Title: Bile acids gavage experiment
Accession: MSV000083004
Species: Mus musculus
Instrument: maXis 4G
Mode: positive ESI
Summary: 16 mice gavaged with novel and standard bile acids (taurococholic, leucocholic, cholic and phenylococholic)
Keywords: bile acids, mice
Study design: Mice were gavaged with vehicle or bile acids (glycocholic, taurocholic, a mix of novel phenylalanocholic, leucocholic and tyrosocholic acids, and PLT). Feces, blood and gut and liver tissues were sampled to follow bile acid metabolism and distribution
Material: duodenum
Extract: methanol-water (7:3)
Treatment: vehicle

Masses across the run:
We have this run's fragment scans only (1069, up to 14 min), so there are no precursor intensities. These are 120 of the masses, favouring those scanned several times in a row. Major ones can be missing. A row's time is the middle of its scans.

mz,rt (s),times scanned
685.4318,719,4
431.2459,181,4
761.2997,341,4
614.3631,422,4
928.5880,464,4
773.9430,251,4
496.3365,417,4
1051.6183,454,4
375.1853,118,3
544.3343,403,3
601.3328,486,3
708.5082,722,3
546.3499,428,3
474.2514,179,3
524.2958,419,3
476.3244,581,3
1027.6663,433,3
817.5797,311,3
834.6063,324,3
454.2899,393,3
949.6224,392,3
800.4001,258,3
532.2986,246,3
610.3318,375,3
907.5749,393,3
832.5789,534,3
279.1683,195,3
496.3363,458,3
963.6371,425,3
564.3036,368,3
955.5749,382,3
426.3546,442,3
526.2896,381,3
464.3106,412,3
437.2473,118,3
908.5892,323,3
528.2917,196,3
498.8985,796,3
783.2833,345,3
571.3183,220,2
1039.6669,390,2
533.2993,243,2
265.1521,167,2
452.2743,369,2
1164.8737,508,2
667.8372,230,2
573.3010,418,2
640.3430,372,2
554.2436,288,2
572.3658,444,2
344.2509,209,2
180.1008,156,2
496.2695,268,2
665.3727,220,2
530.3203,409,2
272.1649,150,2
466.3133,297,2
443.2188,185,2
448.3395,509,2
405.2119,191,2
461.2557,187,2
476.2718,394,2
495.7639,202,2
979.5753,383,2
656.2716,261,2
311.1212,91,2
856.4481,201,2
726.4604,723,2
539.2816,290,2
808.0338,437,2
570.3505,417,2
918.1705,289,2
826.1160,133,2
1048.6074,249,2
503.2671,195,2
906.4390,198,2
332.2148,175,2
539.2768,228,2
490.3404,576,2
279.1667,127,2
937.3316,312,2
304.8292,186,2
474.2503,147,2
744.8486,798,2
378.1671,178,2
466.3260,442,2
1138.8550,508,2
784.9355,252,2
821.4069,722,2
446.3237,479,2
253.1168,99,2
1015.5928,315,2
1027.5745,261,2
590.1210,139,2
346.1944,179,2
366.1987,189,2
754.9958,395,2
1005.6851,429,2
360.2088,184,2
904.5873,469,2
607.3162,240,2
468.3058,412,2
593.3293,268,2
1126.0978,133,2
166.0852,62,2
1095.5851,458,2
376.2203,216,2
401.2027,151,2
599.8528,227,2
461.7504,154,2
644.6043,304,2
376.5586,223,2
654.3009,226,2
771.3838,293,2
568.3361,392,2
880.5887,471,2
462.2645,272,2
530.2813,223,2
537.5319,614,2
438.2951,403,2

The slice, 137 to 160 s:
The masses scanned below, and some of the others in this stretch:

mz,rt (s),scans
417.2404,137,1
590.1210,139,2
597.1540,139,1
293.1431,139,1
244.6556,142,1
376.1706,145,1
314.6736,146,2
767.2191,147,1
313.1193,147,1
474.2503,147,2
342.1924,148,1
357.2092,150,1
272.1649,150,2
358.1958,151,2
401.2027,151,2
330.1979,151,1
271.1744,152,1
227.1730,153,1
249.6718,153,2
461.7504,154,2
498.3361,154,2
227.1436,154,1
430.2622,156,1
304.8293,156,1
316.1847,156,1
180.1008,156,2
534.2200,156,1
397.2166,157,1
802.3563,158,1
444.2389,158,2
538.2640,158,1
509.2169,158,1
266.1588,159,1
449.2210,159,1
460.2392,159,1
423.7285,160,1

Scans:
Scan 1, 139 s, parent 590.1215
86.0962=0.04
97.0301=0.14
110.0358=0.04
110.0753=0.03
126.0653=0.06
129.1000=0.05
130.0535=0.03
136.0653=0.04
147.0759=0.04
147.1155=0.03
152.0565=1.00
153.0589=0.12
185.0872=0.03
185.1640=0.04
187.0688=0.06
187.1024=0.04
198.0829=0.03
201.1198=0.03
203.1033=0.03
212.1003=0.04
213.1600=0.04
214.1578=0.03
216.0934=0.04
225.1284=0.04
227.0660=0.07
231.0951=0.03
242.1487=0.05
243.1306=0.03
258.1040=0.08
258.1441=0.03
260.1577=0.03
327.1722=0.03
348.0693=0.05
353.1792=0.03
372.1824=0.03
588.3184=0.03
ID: Tentatively Nc1nc2c(ncn2C2OC(COP(=O)(O)OCC3OC(n4ccc(=O)[nH]c4=O)C(O)C3O)C(O)C2O)c(=O)[nH]1 or a related isomer (C19H24N7O13P, [M+H]+). Confidence 0.50. Likely class: Purine nucleotides.
Assigned peaks: 126.0653 C5H8N3O+ | 147.0759 C5H11N2O3+ | 152.0565 C5H6N5O+
Possible structures for C19H24N7O13P [M+H]+ (probability): Nc1nc2c(ncn2C2OC(COP(=O)(O)OCC3OC(n4ccc(=O)[nH]c4=O)C(O)C3O)C(O)C2O)c(=O)[nH]1, p=0.21 | Nc1nc2c(ncn2C2OC(CO)C(OP(=O)(O)OCC3OC(n4ccc(=O)[nH]c4=O)C(O)C3O)C2O)c(=O)[nH]1, p=0.16 | Nc1nc2c(ncn2C2OC(COP(=O)(O)OC3C(CO)OC(n4ccc(=O)[nH]c4=O)C3O)C(O)C2O)c(=O)[nH]1, p=0.08 | N=c1nc(O)c2ncn(C3OC(COP(=O)(O)OC4C(O)C(CO)OC4n4ccc(O)nc4=O)C(O)C3O)c2[nH]1, p=0.07 | Nc1nc2c(ncn2C2OC(CO)C(OP(=O)(O)OC3C(CO)OC(n4ccc(=O)[nH]c4=O)C3O)C2O)c(=O)[nH]1, p=0.05 | not listed, p=0.43

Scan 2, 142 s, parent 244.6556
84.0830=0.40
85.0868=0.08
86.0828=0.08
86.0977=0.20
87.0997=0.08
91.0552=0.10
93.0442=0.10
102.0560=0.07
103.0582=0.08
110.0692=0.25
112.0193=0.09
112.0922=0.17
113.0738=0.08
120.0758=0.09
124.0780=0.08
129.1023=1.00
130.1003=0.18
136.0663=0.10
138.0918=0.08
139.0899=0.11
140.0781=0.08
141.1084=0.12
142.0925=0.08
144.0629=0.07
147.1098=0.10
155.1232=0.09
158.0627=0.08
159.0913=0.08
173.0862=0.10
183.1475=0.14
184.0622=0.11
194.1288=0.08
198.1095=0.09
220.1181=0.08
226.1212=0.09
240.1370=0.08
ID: Unknown.

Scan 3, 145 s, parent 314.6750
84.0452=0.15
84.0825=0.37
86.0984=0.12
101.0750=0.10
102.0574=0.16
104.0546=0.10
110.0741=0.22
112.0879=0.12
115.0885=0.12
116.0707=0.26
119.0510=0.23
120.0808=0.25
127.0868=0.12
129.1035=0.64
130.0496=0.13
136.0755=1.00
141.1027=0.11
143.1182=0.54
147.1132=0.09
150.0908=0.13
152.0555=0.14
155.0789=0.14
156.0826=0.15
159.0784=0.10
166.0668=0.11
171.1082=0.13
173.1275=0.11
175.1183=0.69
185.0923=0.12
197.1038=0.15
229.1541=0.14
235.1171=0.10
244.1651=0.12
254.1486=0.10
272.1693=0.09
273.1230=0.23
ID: No annotation.

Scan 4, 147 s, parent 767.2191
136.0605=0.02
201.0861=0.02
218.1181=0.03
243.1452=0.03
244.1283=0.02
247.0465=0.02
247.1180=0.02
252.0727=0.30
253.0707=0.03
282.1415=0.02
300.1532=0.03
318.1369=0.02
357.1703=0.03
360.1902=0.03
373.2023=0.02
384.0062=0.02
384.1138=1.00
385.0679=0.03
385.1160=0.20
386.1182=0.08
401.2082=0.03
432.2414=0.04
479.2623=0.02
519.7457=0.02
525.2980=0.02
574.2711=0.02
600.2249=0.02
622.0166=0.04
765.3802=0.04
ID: Best ion formula, uncertain: C28H35N10O16+. This ion alone may not settle the call. Confidence 0.51.
Assigned peaks: 252.0727 C9H10N5O4+

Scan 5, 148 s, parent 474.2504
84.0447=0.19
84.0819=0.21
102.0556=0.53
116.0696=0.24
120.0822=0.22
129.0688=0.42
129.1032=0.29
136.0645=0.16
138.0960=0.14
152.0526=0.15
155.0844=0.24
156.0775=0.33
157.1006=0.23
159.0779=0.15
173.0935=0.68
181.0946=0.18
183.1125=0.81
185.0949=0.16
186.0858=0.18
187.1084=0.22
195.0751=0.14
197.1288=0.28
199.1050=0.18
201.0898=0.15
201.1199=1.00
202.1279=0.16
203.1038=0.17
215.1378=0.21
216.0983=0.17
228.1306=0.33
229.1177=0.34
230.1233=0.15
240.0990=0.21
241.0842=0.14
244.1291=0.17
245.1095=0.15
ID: Fragments with one fitting formula: 157.1006 C12H13+, 102.0556 C4H8NO2+, 84.0447 C4H6NO+. Possible markers: 84.0447 (glutamate or glutamine fragment).

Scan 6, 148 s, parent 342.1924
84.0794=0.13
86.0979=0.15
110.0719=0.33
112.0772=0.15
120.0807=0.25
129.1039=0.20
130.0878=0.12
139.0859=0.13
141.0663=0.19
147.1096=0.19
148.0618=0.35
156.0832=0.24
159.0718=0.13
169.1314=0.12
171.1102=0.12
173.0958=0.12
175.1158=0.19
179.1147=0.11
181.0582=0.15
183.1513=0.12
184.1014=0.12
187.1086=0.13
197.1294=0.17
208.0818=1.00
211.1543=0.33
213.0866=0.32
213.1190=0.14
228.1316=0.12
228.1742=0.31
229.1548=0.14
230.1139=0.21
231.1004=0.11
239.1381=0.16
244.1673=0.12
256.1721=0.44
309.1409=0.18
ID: Best ion formula, uncertain: C21H25N3Na+. Some main peaks are unassigned, so the spectrum may be mixed.

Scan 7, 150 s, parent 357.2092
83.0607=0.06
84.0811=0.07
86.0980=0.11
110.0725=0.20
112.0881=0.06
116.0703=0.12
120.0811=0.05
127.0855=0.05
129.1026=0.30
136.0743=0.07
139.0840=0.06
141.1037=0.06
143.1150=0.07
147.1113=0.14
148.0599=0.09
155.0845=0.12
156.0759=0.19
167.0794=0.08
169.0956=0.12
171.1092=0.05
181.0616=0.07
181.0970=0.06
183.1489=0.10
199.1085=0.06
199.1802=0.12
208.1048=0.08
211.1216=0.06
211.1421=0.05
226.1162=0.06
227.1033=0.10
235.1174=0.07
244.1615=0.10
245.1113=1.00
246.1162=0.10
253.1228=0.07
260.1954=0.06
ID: Fragments with one fitting formula: 156.0759 C6H10N3O2+, 120.0811 C8H10N+, 116.0703 C5H10NO2+, 84.0811 C5H10N+, 83.0607 C4H7N2+.

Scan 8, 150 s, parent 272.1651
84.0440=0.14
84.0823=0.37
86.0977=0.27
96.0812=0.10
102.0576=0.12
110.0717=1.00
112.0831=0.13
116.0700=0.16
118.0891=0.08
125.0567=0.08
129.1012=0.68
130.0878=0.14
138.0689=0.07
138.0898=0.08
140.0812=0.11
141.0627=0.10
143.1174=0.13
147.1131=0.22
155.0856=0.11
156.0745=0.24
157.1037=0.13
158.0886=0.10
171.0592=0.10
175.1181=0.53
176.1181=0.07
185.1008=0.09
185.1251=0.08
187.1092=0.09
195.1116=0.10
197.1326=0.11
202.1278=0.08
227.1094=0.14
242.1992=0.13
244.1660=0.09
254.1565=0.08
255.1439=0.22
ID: Losses from the precursor: C2H7N to 227.1094. Fragments with one fitting formula: 155.0856 C12H11+, 116.0700 C5H10NO2+, 96.0812 C6H10N+, 84.0440 C4H6NO+.

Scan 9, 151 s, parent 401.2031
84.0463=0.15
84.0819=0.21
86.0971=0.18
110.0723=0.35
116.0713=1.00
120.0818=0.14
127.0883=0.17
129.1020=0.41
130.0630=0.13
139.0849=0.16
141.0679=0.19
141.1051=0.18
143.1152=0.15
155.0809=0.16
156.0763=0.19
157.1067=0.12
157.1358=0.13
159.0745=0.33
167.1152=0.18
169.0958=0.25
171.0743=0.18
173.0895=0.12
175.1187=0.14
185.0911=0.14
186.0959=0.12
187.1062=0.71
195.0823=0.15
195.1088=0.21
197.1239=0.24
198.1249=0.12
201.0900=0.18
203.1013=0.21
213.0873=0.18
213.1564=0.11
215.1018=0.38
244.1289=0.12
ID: Fragments with one fitting formula: 156.0763 C6H10N3O2+, 116.0713 C5H10NO2+, 86.0971 C5H12N+. Possible markers: 86.0971 (leucine or isoleucine immonium).

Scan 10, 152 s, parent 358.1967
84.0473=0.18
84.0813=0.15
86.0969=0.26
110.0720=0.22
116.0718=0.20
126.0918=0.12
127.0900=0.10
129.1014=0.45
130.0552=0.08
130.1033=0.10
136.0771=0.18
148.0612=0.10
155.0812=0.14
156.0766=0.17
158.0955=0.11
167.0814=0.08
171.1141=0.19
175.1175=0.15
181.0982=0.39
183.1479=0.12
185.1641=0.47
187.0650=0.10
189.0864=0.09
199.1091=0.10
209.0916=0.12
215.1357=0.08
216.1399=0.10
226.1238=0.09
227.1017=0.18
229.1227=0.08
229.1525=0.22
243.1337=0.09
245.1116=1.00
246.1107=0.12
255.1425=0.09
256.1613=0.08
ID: Best ion formula, uncertain: C16H28N3O6+. This scan alone may not settle the call.

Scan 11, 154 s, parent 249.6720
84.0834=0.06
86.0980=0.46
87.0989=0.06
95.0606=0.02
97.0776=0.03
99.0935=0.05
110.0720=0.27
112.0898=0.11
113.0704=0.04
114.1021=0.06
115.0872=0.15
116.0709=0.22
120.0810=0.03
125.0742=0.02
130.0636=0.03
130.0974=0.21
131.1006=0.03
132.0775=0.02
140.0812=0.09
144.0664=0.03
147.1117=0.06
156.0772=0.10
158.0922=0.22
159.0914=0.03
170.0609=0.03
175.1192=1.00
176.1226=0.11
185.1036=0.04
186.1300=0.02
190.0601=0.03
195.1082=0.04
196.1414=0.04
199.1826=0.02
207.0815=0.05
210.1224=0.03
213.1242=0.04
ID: Unassigned.

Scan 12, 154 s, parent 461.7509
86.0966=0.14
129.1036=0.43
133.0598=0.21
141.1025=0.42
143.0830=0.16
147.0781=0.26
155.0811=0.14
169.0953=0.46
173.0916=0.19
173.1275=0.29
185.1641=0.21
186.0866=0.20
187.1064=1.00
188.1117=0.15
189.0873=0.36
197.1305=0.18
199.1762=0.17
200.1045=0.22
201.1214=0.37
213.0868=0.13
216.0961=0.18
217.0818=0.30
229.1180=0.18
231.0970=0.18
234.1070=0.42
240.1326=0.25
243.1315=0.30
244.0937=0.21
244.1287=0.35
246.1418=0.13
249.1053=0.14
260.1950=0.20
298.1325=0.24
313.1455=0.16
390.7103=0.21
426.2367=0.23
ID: Fragments with one fitting formula: 173.0916 C7H13N2O3+, 141.1025 C7H13N2O+, 86.0966 C5H12N+.

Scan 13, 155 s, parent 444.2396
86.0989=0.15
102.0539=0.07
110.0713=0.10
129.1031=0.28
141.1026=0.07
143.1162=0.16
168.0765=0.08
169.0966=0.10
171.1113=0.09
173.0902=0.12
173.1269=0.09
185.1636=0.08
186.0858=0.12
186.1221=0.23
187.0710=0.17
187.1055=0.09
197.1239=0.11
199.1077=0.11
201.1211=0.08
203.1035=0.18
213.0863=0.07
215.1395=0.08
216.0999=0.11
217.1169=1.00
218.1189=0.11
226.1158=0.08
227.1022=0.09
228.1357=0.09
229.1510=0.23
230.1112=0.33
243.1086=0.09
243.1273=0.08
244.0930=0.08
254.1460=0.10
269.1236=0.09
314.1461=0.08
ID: Fragments with one fitting formula: 168.0765 C7H10N3O2+, 141.1026 C7H13N2O+, 110.0713 C5H8N3+.

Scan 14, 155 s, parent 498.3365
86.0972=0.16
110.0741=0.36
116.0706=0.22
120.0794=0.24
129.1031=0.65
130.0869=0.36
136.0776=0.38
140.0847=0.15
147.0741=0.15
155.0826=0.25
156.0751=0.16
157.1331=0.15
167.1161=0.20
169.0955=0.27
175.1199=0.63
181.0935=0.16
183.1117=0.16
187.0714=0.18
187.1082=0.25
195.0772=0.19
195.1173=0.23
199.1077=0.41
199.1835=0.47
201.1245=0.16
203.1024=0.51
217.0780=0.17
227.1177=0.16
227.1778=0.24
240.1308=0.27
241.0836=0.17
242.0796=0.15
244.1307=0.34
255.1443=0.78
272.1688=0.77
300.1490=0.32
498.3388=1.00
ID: Ion C23H44N7O5+, likely [M+H]+ of C23H43N7O5; structure open. Confidence 0.83. Likely class: Polypeptides. This scan alone may not settle the call.
Assigned peaks: 86.0972 C5H12N+ | 116.0706 C5H10NO2+ | 130.0869 C6H12NO2+ | 157.1331 C8H17N2O+ | 167.1161 C7H13N5+• | 169.0955 C6H11N5O+• | 181.0935 C4H13N4O4+ | 183.1117 C7H13N5O+• | 187.0714 C7H11N2O4+ | 187.1082 C8H15N2O3+ | 195.0772 C9H11N2O3+ | 195.1173 C15H15+ | 199.1077 C9H15N2O3+ | 203.1024 C8H15N2O4+ | 227.1177 C14H15N2O+ | 240.1308 C6H18N5O5+ | 241.0836 C11H9N6O+ | 244.1307 C11H14N7+ | 255.1443 C11H19N4O3+ | 498.3388 C23H44N7O5+ (precursor)

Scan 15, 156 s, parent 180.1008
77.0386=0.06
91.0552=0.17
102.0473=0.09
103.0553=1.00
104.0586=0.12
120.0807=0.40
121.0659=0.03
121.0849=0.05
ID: Best ion formula, uncertain: C10H14NO2+. Possibly formed in the source.

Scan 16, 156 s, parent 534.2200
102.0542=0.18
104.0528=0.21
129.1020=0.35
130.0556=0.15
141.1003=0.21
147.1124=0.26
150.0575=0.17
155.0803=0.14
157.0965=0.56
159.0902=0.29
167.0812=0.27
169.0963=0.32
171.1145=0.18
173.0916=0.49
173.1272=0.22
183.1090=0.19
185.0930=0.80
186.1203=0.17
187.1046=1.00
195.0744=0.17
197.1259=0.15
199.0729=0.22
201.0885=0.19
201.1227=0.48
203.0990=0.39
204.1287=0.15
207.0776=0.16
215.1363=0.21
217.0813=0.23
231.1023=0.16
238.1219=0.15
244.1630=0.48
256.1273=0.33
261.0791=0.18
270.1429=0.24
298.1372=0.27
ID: Fragments with one fitting formula: 173.0916 C7H13N2O3+, 147.1124 C6H15N2O2+, 102.0542 C4H8NO2+.

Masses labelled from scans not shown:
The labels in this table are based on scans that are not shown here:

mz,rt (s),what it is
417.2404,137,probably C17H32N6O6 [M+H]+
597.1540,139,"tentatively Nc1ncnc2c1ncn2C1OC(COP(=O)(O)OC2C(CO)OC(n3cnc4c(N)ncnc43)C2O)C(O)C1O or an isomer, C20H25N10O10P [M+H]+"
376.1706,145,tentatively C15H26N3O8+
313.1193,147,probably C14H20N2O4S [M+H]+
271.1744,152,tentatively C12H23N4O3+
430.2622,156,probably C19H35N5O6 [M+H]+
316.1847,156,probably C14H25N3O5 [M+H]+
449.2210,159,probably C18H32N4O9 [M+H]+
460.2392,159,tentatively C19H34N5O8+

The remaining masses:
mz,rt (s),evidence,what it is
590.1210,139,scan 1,"tentatively Nc1nc2c(ncn2C2OC(COP(=O)(O)OCC3OC(n4ccc(=O)[nH]c4=O)C(O)C3O)C(O)C2O)c(=O)[nH]1 or an isomer, C19H24N7O13P [M+H]+"
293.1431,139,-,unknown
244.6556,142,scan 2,unknown
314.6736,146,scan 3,unknown
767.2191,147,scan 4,tentatively C28H35N10O16+
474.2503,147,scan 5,unknown
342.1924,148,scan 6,tentatively C21H25N3Na+ (the spectrum may be mixed)
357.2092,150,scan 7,unknown
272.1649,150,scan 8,unknown
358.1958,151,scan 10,tentatively C16H28N3O6+
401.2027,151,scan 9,unknown
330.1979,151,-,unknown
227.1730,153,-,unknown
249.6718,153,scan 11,unknown
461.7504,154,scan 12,unknown
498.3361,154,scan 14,probably C23H43N7O5 [M+H]+
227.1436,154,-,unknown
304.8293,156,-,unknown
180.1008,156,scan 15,tentatively C10H14NO2+
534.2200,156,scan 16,unknown
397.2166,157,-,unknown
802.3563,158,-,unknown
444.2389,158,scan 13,unknown
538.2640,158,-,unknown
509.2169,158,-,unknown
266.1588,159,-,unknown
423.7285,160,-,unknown